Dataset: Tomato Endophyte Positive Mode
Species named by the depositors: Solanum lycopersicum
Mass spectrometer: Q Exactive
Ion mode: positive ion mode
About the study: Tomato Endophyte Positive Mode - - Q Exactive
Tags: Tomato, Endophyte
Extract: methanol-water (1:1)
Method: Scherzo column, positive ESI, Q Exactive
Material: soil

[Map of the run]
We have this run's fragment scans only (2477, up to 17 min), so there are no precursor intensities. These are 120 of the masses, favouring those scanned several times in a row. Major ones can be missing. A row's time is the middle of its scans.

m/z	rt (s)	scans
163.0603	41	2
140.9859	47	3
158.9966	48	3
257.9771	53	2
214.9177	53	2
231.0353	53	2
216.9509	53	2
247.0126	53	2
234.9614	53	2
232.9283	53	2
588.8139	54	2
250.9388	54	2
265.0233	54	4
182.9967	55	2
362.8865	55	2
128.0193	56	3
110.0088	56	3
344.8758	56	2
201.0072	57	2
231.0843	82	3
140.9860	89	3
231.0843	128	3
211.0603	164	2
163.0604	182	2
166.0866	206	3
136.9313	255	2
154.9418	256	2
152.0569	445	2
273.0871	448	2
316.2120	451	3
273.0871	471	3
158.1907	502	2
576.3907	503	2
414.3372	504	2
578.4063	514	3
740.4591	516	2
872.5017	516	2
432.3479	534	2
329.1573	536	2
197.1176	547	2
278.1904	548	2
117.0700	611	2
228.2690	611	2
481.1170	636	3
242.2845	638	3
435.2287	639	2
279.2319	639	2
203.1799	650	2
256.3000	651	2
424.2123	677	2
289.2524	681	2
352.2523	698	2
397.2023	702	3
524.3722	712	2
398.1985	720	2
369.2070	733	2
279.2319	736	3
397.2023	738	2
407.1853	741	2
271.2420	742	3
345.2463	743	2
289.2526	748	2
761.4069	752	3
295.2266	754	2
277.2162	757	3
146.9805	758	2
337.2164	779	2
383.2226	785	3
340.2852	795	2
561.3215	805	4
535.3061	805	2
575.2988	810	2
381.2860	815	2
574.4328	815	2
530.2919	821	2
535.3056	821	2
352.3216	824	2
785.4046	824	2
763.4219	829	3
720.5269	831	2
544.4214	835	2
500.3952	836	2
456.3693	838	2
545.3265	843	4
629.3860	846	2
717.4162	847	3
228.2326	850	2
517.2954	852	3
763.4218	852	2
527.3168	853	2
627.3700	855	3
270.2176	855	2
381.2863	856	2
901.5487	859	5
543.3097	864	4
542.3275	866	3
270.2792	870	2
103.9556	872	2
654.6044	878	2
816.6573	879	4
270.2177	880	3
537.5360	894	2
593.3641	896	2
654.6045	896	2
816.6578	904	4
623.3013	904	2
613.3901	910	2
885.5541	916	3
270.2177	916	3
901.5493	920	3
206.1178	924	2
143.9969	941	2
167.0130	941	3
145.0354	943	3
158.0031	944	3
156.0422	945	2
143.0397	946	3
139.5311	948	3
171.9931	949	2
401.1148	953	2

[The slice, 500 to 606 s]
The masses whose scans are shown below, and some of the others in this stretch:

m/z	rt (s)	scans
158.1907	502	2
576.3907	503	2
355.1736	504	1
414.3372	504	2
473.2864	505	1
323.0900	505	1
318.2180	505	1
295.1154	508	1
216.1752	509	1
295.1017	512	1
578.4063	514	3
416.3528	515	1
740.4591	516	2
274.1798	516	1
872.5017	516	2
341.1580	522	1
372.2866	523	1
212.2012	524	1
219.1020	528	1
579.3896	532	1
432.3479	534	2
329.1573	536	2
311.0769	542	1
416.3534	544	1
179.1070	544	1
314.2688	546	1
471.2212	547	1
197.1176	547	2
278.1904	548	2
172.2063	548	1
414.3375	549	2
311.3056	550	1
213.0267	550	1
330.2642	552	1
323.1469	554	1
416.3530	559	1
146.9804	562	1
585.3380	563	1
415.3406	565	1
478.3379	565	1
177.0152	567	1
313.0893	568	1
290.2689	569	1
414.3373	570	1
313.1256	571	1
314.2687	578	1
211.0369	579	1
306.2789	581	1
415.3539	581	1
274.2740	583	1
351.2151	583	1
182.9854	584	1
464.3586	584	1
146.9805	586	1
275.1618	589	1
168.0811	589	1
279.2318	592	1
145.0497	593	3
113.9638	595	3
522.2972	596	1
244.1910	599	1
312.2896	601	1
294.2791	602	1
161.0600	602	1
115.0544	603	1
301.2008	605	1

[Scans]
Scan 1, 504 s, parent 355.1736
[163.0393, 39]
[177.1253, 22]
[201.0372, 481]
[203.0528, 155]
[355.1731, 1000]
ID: C16H28NaO7+; most likely C16H28O7 as [M+Na]+. No structure assigned. Estimated probability 0.95.
Annotated peaks: 355.1731 precursor; 203.0528 C6H12NaO6+; 201.0372 C6H10NaO6+; 177.1253 C10H18NaO+; 163.0393 C9H7O3+

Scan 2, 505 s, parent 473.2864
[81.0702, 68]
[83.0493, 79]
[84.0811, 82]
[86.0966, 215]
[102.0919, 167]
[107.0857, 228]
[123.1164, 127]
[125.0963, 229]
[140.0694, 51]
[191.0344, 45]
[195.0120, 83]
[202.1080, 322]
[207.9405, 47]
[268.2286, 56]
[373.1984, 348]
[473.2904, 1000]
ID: Tentative formulas, best first: C23H41N2O8+, score 0.54. If C23H41N2O8+: peaks explained: 373.1984 C17H29N2O7+, 268.2286 C16H30NO2+, 202.1080 C9H16NO4+, 191.0344 C10H7O4+, 125.0963 C8H13O+, 123.1164 C9H15+, 107.0857 C8H11+, 102.0919 C5H12NO+, 86.0966 C5H12N+, 84.0811 C5H10N+, 83.0493 C5H7O+, 81.0702 C6H9+. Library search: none.

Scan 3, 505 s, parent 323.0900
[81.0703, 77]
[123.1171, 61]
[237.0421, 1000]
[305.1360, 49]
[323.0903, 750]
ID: Low-mass fragments fit 123.1171 C9H15+, 81.0703 C6H9+. No formula scored well. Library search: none.

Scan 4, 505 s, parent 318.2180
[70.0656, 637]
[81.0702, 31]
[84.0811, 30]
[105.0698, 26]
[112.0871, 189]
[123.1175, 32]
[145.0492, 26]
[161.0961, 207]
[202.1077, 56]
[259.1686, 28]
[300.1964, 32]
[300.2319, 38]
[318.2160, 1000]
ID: Tentative formulas, best first: C18H28N3O2+, score 0.77; C16H33NO3P+, score 0.10. If right, neutral C18H27N3O2, [M+H]+. If C18H28N3O2+: peaks explained: 161.0961 C11H13O+, 123.1175 C9H15+, 112.0871 C5H10N3+, 105.0698 C8H9+, 84.0811 C5H10N+, 81.0702 C6H9+, 70.0656 C4H8N+. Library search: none.

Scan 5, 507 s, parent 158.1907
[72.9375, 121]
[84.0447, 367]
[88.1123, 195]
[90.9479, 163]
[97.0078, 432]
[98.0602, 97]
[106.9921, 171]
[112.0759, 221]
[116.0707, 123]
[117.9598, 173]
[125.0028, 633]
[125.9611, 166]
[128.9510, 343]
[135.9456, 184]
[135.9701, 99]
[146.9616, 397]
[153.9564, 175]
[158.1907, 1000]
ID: Ion formula C10H24N+; adduct and structure open. A better scan would help confirm this. Much of the strong signal is not assigned to this ion.

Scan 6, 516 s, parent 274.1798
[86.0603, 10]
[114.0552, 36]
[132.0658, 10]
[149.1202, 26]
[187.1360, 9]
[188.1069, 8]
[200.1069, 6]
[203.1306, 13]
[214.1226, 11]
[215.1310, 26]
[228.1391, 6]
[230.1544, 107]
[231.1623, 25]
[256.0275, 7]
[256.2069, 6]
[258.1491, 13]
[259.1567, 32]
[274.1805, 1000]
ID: Ion formula C17H24NO2+; adduct and structure open. Estimated probability 0.98.
Annotated peaks: 274.1805 precursor; 259.1567 C16H21NO2+•; 258.1491 C16H20NO2+; 231.1623 C15H21NO+•; 230.1544 C15H20NO+; 228.1391 C15H18NO+; 215.1310 C14H17NO+•; 214.1226 C14H16NO+; 203.1306 C13H17NO+•; 200.1069 C13H14NO+; 188.1069 C12H14NO+; 149.1202 C10H15N+•; 114.0552 C5H8NO2+; 86.0603 C4H8NO+

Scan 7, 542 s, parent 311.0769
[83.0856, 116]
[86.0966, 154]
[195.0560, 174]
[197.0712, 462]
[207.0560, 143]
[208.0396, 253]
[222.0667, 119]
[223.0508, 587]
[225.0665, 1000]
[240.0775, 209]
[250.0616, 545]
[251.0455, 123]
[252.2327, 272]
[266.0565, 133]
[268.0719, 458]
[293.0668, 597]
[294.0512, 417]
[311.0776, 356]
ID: C15H11N4O4+; most likely C15H10N4O4 as [M+H]+. No structure assigned. Estimated probability 0.92.
Annotated peaks: 311.0776 precursor; 294.0512 C15H8N3O4+; 293.0668 C15H9N4O3+; 268.0719 C14H10N3O3+; 266.0565 C14H8N3O3+; 250.0616 C14H8N3O2+; 240.0775 C13H10N3O2+; 225.0665 C13H9N2O2+; 223.0508 C13H7N2O2+; 222.0667 C13H8N3O+; 207.0560 C13H7N2O+; 197.0712 C12H9N2O+; 195.0560 C12H7N2O+

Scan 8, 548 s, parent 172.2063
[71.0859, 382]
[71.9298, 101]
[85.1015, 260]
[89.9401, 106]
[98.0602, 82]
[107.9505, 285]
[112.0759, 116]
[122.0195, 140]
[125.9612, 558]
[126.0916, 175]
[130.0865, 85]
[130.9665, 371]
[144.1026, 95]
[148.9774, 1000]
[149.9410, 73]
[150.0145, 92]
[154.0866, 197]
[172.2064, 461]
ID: Best ion formula, uncertain: C11H26N+. Much of the strong signal is not assigned to this ion.

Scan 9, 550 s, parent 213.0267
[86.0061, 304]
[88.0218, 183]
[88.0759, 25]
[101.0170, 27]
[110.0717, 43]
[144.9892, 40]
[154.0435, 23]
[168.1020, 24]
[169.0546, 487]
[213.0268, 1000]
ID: [M+H]+ of C7H8N4S2; a weak lead is S=C1SC2=NCCN2C2=NCCN12 or something close to it. Estimated probability 0.51.
Annotated peaks: 213.0268 precursor; 169.0546 C6H9N4S+; 154.0435 C6H8N3S+; 144.9892 C4H5N2S2+; 110.0717 C5H8N3+; 101.0170 C3H5N2S+; 88.0218 C3H6NS+; 86.0061 C3H4NS+
Possible structures for C7H8N4S2 [M+H]+ (probability): S=C1SC2=NCCN2C2=NCCN12, p=0.36; S=C1N2CCN=C2SC2=NCCN12, p=0.22; none of these, p=0.42

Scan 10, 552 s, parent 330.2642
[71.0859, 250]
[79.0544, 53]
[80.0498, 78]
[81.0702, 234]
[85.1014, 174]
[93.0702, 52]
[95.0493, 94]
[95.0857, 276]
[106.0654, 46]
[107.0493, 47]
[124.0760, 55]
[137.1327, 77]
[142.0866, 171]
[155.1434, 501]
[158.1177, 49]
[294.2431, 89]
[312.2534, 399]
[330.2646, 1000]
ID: C18H36NO4+; most likely C18H35NO4 as [M+H]+. No structure assigned. Estimated probability 0.95.
Annotated peaks: 330.2646 precursor; 312.2534 C18H34NO3+; 294.2431 C18H32NO2+; 158.1177 C8H16NO2+; 155.1434 C10H19O+; 142.0866 C7H12NO2+; 137.1327 C10H17+; 124.0760 C7H10NO+; 107.0493 C7H7O+; 106.0654 C7H8N+; 95.0857 C7H11+; 95.0493 C6H7O+; 93.0702 C7H9+; 85.1014 C6H13+; 81.0702 C6H9+; 80.0498 C5H6N+; 79.0544 C6H7+; 71.0859 C5H11+

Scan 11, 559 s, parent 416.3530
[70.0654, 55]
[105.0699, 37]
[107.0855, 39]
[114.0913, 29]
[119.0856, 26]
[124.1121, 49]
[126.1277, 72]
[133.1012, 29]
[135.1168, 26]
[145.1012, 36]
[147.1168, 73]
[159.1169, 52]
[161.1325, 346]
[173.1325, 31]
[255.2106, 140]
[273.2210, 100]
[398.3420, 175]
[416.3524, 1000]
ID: [M+H]+, C27H45NO2, CC1CCC2(NC1)OC1CC3C4CCC5CC(O)CCC5(C)C4CCC3(C)C1C2C, Tomatidine [level 2]. Belongs to Lipids and lipid-like molecules / Steroids and steroid derivatives.
Annotated peaks: 416.3524 precursor; 398.3420 C27H44NO+; 273.2210 C19H29O+; 255.2106 C19H27+; 173.1325 C13H17+; 161.1325 C12H17+; 159.1169 C12H15+; 147.1168 C11H15+; 145.1012 C11H13+; 135.1168 C10H15+; 133.1012 C10H13+; 126.1277 C8H16N+; 124.1121 C8H14N+; 119.0856 C9H11+; 114.0913 C6H12NO+; 107.0855 C8H11+; 105.0699 C8H9+; 70.0654 C4H8N+

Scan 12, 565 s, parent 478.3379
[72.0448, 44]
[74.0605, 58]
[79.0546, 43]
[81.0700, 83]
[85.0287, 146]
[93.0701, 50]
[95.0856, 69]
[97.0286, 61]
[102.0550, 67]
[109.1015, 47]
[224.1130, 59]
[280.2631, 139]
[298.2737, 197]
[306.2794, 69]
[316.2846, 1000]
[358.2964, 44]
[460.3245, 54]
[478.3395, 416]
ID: Ion formula C24H48NO8+; adduct and structure open. Estimated probability 0.96. Class: Sphingolipids.
Annotated peaks: 478.3395 precursor; 358.2964 C20H40NO4+; 316.2846 C18H38NO3+; 298.2737 C18H36NO2+; 280.2631 C18H34NO+; 224.1130 C8H18NO6+; 109.1015 C8H13+; 102.0550 C4H8NO2+; 97.0286 C5H5O2+; 95.0856 C7H11+; 93.0701 C7H9+; 85.0287 C4H5O2+; 81.0700 C6H9+; 79.0546 C6H7+; 74.0605 C3H8NO+; 72.0448 C3H6NO+

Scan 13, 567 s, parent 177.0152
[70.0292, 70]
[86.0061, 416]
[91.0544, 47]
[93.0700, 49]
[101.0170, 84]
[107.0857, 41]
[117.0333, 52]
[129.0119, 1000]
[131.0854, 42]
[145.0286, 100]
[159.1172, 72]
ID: Best ion formula, uncertain: C5H9N2OS2+. Estimated probability 0.55.
Annotated peaks: 129.0119 C4H5N2OS+; 101.0170 C3H5N2S+; 86.0061 C3H4NS+; 70.0292 C3H4NO+

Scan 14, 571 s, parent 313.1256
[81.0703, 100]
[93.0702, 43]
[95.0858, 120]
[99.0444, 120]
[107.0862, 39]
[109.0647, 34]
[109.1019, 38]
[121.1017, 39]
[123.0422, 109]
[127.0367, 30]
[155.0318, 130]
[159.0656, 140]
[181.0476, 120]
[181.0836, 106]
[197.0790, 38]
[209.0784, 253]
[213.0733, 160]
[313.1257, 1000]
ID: C13H22NaO7+; most likely C13H22O7 as [M+Na]+. No structure assigned. Estimated probability 0.91.
Annotated peaks: 313.1257 precursor; 213.0733 C8H14NaO5+; 209.0784 C9H14NaO4+; 197.0790 C8H14NaO4+; 181.0836 C8H14NaO3+; 181.0476 C7H10NaO4+; 159.0656 C7H11O4+; 155.0318 C5H8NaO4+; 127.0367 C4H8NaO3+; 123.0422 C5H8NaO2+; 121.1017 C9H13+; 109.1019 C8H13+; 109.0647 C7H9O+; 107.0862 C8H11+; 99.0444 C5H7O2+; 95.0858 C7H11+; 93.0702 C7H9+; 81.0703 C6H9+

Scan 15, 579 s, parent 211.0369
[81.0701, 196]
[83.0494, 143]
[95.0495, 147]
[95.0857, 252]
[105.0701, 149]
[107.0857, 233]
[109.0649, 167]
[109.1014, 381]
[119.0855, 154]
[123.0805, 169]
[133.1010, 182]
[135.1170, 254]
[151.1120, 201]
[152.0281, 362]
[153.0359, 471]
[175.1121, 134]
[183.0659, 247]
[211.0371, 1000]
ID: Low-mass fragments fit 83.0494 C5H7O+. No formula scored well. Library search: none.

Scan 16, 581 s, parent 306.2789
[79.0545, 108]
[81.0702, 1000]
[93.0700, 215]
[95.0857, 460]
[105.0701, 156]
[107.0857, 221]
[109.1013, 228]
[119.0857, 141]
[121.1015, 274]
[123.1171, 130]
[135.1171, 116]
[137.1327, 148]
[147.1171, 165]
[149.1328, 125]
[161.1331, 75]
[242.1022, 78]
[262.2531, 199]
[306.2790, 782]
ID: Ion formula C20H36NO+; adduct and structure open. Estimated probability 0.99.
Annotated peaks: 306.2790 precursor; 262.2531 C18H32N+; 161.1331 C12H17+; 149.1328 C11H17+; 147.1171 C11H15+; 137.1327 C10H17+; 135.1171 C10H15+; 123.1171 C9H15+; 121.1015 C9H13+; 119.0857 C9H11+; 109.1013 C8H13+; 107.0857 C8H11+; 105.0701 C8H9+; 95.0857 C7H11+; 93.0700 C7H9+; 81.0702 C6H9+; 79.0545 C6H7+

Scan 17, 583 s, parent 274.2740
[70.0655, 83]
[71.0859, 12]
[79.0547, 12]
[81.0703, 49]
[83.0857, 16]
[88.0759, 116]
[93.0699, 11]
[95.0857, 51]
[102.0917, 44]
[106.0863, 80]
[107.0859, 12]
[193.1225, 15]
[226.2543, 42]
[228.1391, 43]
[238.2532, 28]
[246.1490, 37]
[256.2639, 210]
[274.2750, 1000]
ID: Ion formula C16H36NO2+; adduct and structure open. Estimated probability 1.00.
Annotated peaks: 274.2750 precursor; 256.2639 C16H34NO+; 238.2532 C16H32N+; 226.2543 C15H32N+; 107.0859 C8H11+; 95.0857 C7H11+; 93.0699 C7H9+; 83.0857 C6H11+; 81.0703 C6H9+; 79.0547 C6H7+; 71.0859 C5H11+

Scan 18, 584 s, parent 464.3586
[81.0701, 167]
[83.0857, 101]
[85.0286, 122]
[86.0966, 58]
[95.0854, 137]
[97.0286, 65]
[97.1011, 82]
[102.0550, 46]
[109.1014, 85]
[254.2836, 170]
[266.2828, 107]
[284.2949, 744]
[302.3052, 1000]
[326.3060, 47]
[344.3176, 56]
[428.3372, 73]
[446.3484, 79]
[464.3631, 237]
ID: Ion formula C24H50NO7+; adduct and structure open. Estimated probability 1.00.
Annotated peaks: 464.3631 precursor; 446.3484 C24H48NO6+; 428.3372 C24H46NO5+; 344.3176 C20H42NO3+; 326.3060 C20H40NO2+; 302.3052 C18H40NO2+; 284.2949 C18H38NO+; 254.2836 C17H36N+; 109.1014 C8H13+; 102.0550 C4H8NO2+; 97.1011 C7H13+; 97.0286 C5H5O2+; 95.0854 C7H11+; 86.0966 C5H12N+; 85.0286 C4H5O2+; 83.0857 C6H11+; 81.0701 C6H9+

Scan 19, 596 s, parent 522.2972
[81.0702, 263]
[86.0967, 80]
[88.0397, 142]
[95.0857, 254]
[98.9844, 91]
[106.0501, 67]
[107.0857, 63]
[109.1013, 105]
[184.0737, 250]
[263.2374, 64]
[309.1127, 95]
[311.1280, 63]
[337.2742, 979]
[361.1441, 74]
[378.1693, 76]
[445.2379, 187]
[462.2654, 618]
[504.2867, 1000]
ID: C30H40N3O5+; most likely C30H39N3O5 as [M+H]+. No structure assigned. Estimated probability 0.74. Class: Steroids and steroid derivatives.
Annotated peaks: 504.2867 C30H38N3O4+; 462.2654 C29H36NO4+; 445.2379 C29H33O4+; 378.1693 C23H24NO4+; 361.1441 C23H21O4+; 311.1280 C19H19O4+; 309.1127 C19H17O4+; 263.2374 C18H31O+; 109.1013 C8H13+; 107.0857 C8H11+; 106.0501 C3H8NO3+; 95.0857 C7H11+; 88.0397 C3H6NO2+; 86.0967 C5H12N+; 81.0702 C6H9+
Possible structures for C30H39N3O5 [M+H]+ (probability): CC1(O)CCC2C(CCC3C2CCC2(C)C(C(=O)Cn4cnn(-c5ccc6c(c5)OCO6)c4=O)CCC32)C1, p=0.39; none of these, p=0.61

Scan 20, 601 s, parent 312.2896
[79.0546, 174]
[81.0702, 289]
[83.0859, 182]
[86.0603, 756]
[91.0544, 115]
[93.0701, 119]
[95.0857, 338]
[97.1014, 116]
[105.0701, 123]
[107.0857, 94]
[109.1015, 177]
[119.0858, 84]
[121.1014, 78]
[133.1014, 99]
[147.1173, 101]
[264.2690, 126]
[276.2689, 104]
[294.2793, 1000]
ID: A weak lead: SPB 19:2;O2, C19H37NO2, [M+H]+. Estimated probability 0.86.
Annotated peaks: 294.2793 C19H36NO+; 276.2689 C19H34N+; 264.2690 C18H34N+; 147.1173 C11H15+; 133.1014 C10H13+; 121.1014 C9H13+; 119.0858 C9H11+; 109.1015 C8H13+; 107.0857 C8H11+; 105.0701 C8H9+; 97.1014 C7H13+; 95.0857 C7H11+; 93.0701 C7H9+; 91.0544 C7H7+; 86.0603 C4H8NO+; 83.0859 C6H11+; 81.0702 C6H9+; 79.0546 C6H7+

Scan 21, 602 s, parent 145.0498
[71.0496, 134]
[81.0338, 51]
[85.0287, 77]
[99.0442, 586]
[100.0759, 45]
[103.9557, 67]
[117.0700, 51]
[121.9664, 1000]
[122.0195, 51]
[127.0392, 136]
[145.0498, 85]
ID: Ion formula C6H9O4+; adduct and structure open. Much of the strong signal is not assigned to this ion.

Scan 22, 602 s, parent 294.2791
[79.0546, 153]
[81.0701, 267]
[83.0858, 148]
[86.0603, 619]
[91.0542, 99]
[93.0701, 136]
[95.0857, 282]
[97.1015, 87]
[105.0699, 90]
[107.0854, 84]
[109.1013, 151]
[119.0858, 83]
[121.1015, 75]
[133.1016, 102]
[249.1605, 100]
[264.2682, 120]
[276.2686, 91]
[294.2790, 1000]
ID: Appears at about the same time as scan 20, and together they fit one molecule, C19H37NO2, as [M+H]+ there and [M+H-H2O]+ here. The ion is then C19H36NO+.
Annotated peaks: 294.2790 precursor; 276.2686 C19H34N+; 264.2682 C18H34N+; 133.1016 C10H13+; 121.1015 C9H13+; 119.0858 C9H11+; 109.1013 C8H13+; 107.0854 C8H11+; 105.0699 C8H9+; 97.1015 C7H13+; 95.0857 C7H11+; 93.0701 C7H9+; 91.0542 C7H7+; 86.0603 C4H8NO+; 83.0858 C6H11+; 81.0701 C6H9+; 79.0546 C6H7+

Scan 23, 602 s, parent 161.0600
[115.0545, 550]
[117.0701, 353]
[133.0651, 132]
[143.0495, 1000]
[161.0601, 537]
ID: C10H9O2+; most likely C10H8O2 as [M+H]+. No structure assigned. Estimated probability 0.88.
Annotated peaks: 161.0601 precursor; 143.0495 C10H7O+; 133.0651 C9H9O+; 117.0701 C9H9+; 115.0545 C9H7+

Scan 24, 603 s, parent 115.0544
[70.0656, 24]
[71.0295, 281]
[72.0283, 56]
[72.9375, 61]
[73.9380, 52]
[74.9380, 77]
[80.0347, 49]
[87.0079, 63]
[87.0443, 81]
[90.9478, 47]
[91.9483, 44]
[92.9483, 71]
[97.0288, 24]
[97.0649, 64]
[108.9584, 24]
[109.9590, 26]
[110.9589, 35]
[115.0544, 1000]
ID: Best ion formula, uncertain: C9H7+. Possibly formed in the source.

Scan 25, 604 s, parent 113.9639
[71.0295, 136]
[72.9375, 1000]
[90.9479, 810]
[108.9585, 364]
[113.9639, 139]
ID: Probably not a sample metabolite as such: iron adduct ion, FeC2H4NO+. Estimated probability 0.97.

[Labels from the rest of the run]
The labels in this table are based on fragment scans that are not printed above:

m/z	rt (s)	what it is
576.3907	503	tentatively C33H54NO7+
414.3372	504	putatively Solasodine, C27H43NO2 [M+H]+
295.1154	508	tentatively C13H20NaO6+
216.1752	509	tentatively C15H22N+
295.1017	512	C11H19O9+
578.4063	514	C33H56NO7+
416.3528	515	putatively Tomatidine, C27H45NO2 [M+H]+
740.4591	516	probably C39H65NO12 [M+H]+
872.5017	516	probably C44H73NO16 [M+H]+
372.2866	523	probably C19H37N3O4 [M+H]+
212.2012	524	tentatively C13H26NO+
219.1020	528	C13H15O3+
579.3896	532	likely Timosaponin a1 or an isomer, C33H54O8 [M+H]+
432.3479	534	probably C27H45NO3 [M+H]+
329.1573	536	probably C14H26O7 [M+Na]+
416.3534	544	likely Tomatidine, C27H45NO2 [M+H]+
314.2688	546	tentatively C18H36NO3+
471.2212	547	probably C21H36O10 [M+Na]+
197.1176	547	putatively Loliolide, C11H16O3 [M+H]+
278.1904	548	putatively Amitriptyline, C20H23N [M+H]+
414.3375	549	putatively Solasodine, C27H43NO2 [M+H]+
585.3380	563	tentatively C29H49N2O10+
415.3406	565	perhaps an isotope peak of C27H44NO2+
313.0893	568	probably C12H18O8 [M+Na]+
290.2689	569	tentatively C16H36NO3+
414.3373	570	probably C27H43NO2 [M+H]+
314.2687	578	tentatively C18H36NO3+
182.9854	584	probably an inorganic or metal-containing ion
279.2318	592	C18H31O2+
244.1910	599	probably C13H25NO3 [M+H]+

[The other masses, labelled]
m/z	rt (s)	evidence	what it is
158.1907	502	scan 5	probably C10H24N+ (the spectrum may be mixed)
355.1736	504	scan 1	probably C16H28O7 [M+Na]+
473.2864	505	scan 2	unassigned
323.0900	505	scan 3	unassigned
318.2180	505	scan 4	unassigned
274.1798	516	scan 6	C17H24NO2+
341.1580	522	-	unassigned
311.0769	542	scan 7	probably C15H10N4O4 [M+H]+
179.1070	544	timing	probably [M+H-H2O]+ of the molecule that gives 197.1176 (putatively Loliolide)
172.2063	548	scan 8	tentatively C11H26N+ (the spectrum may be mixed)
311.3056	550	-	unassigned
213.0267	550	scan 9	tentatively S=C1SC2=NCCN2C2=NCCN12 or an isomer, C7H8N4S2 [M+H]+
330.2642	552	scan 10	probably C18H35NO4 [M+H]+
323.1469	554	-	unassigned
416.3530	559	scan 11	putatively Tomatidine, C27H45NO2 [M+H]+
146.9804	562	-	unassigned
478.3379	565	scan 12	C24H48NO8+
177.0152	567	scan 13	tentatively C5H9N2OS2+
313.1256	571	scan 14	probably C13H22O7 [M+Na]+
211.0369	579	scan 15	unassigned
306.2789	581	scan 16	C20H36NO+
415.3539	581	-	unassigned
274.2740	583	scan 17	C16H36NO2+
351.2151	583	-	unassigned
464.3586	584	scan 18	C24H50NO7+
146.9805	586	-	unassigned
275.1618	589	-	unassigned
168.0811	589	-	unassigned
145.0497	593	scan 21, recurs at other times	probably C6H9O4+ (the spectrum may be mixed) (perhaps background, or a peak's tail)
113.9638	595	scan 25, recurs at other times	probably an iron adduct ion (perhaps background, or a peak's tail)
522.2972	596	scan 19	probably C30H39N3O5 [M+H]+
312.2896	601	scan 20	tentatively SPB 19:2;O2, C19H37NO2 [M+H]+
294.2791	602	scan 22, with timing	probably [M+H-H2O]+ of the molecule that gives 312.2896 (tentatively SPB 19:2;O2)
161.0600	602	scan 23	probably C10H8O2 [M+H]+
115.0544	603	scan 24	tentatively C9H7+
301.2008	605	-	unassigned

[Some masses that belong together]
- At 547 s, 2 masses probably come from one molecule, putatively Loliolide (C11H16O3): 197.1176 [M+H]+ and 179.1070 [M+H-H2O]+.
- At 601 s, 2 masses probably come from one molecule, tentatively SPB 19:2;O2 (C19H37NO2): 312.2896 [M+H]+ and 294.2791 [M+H-H2O]+.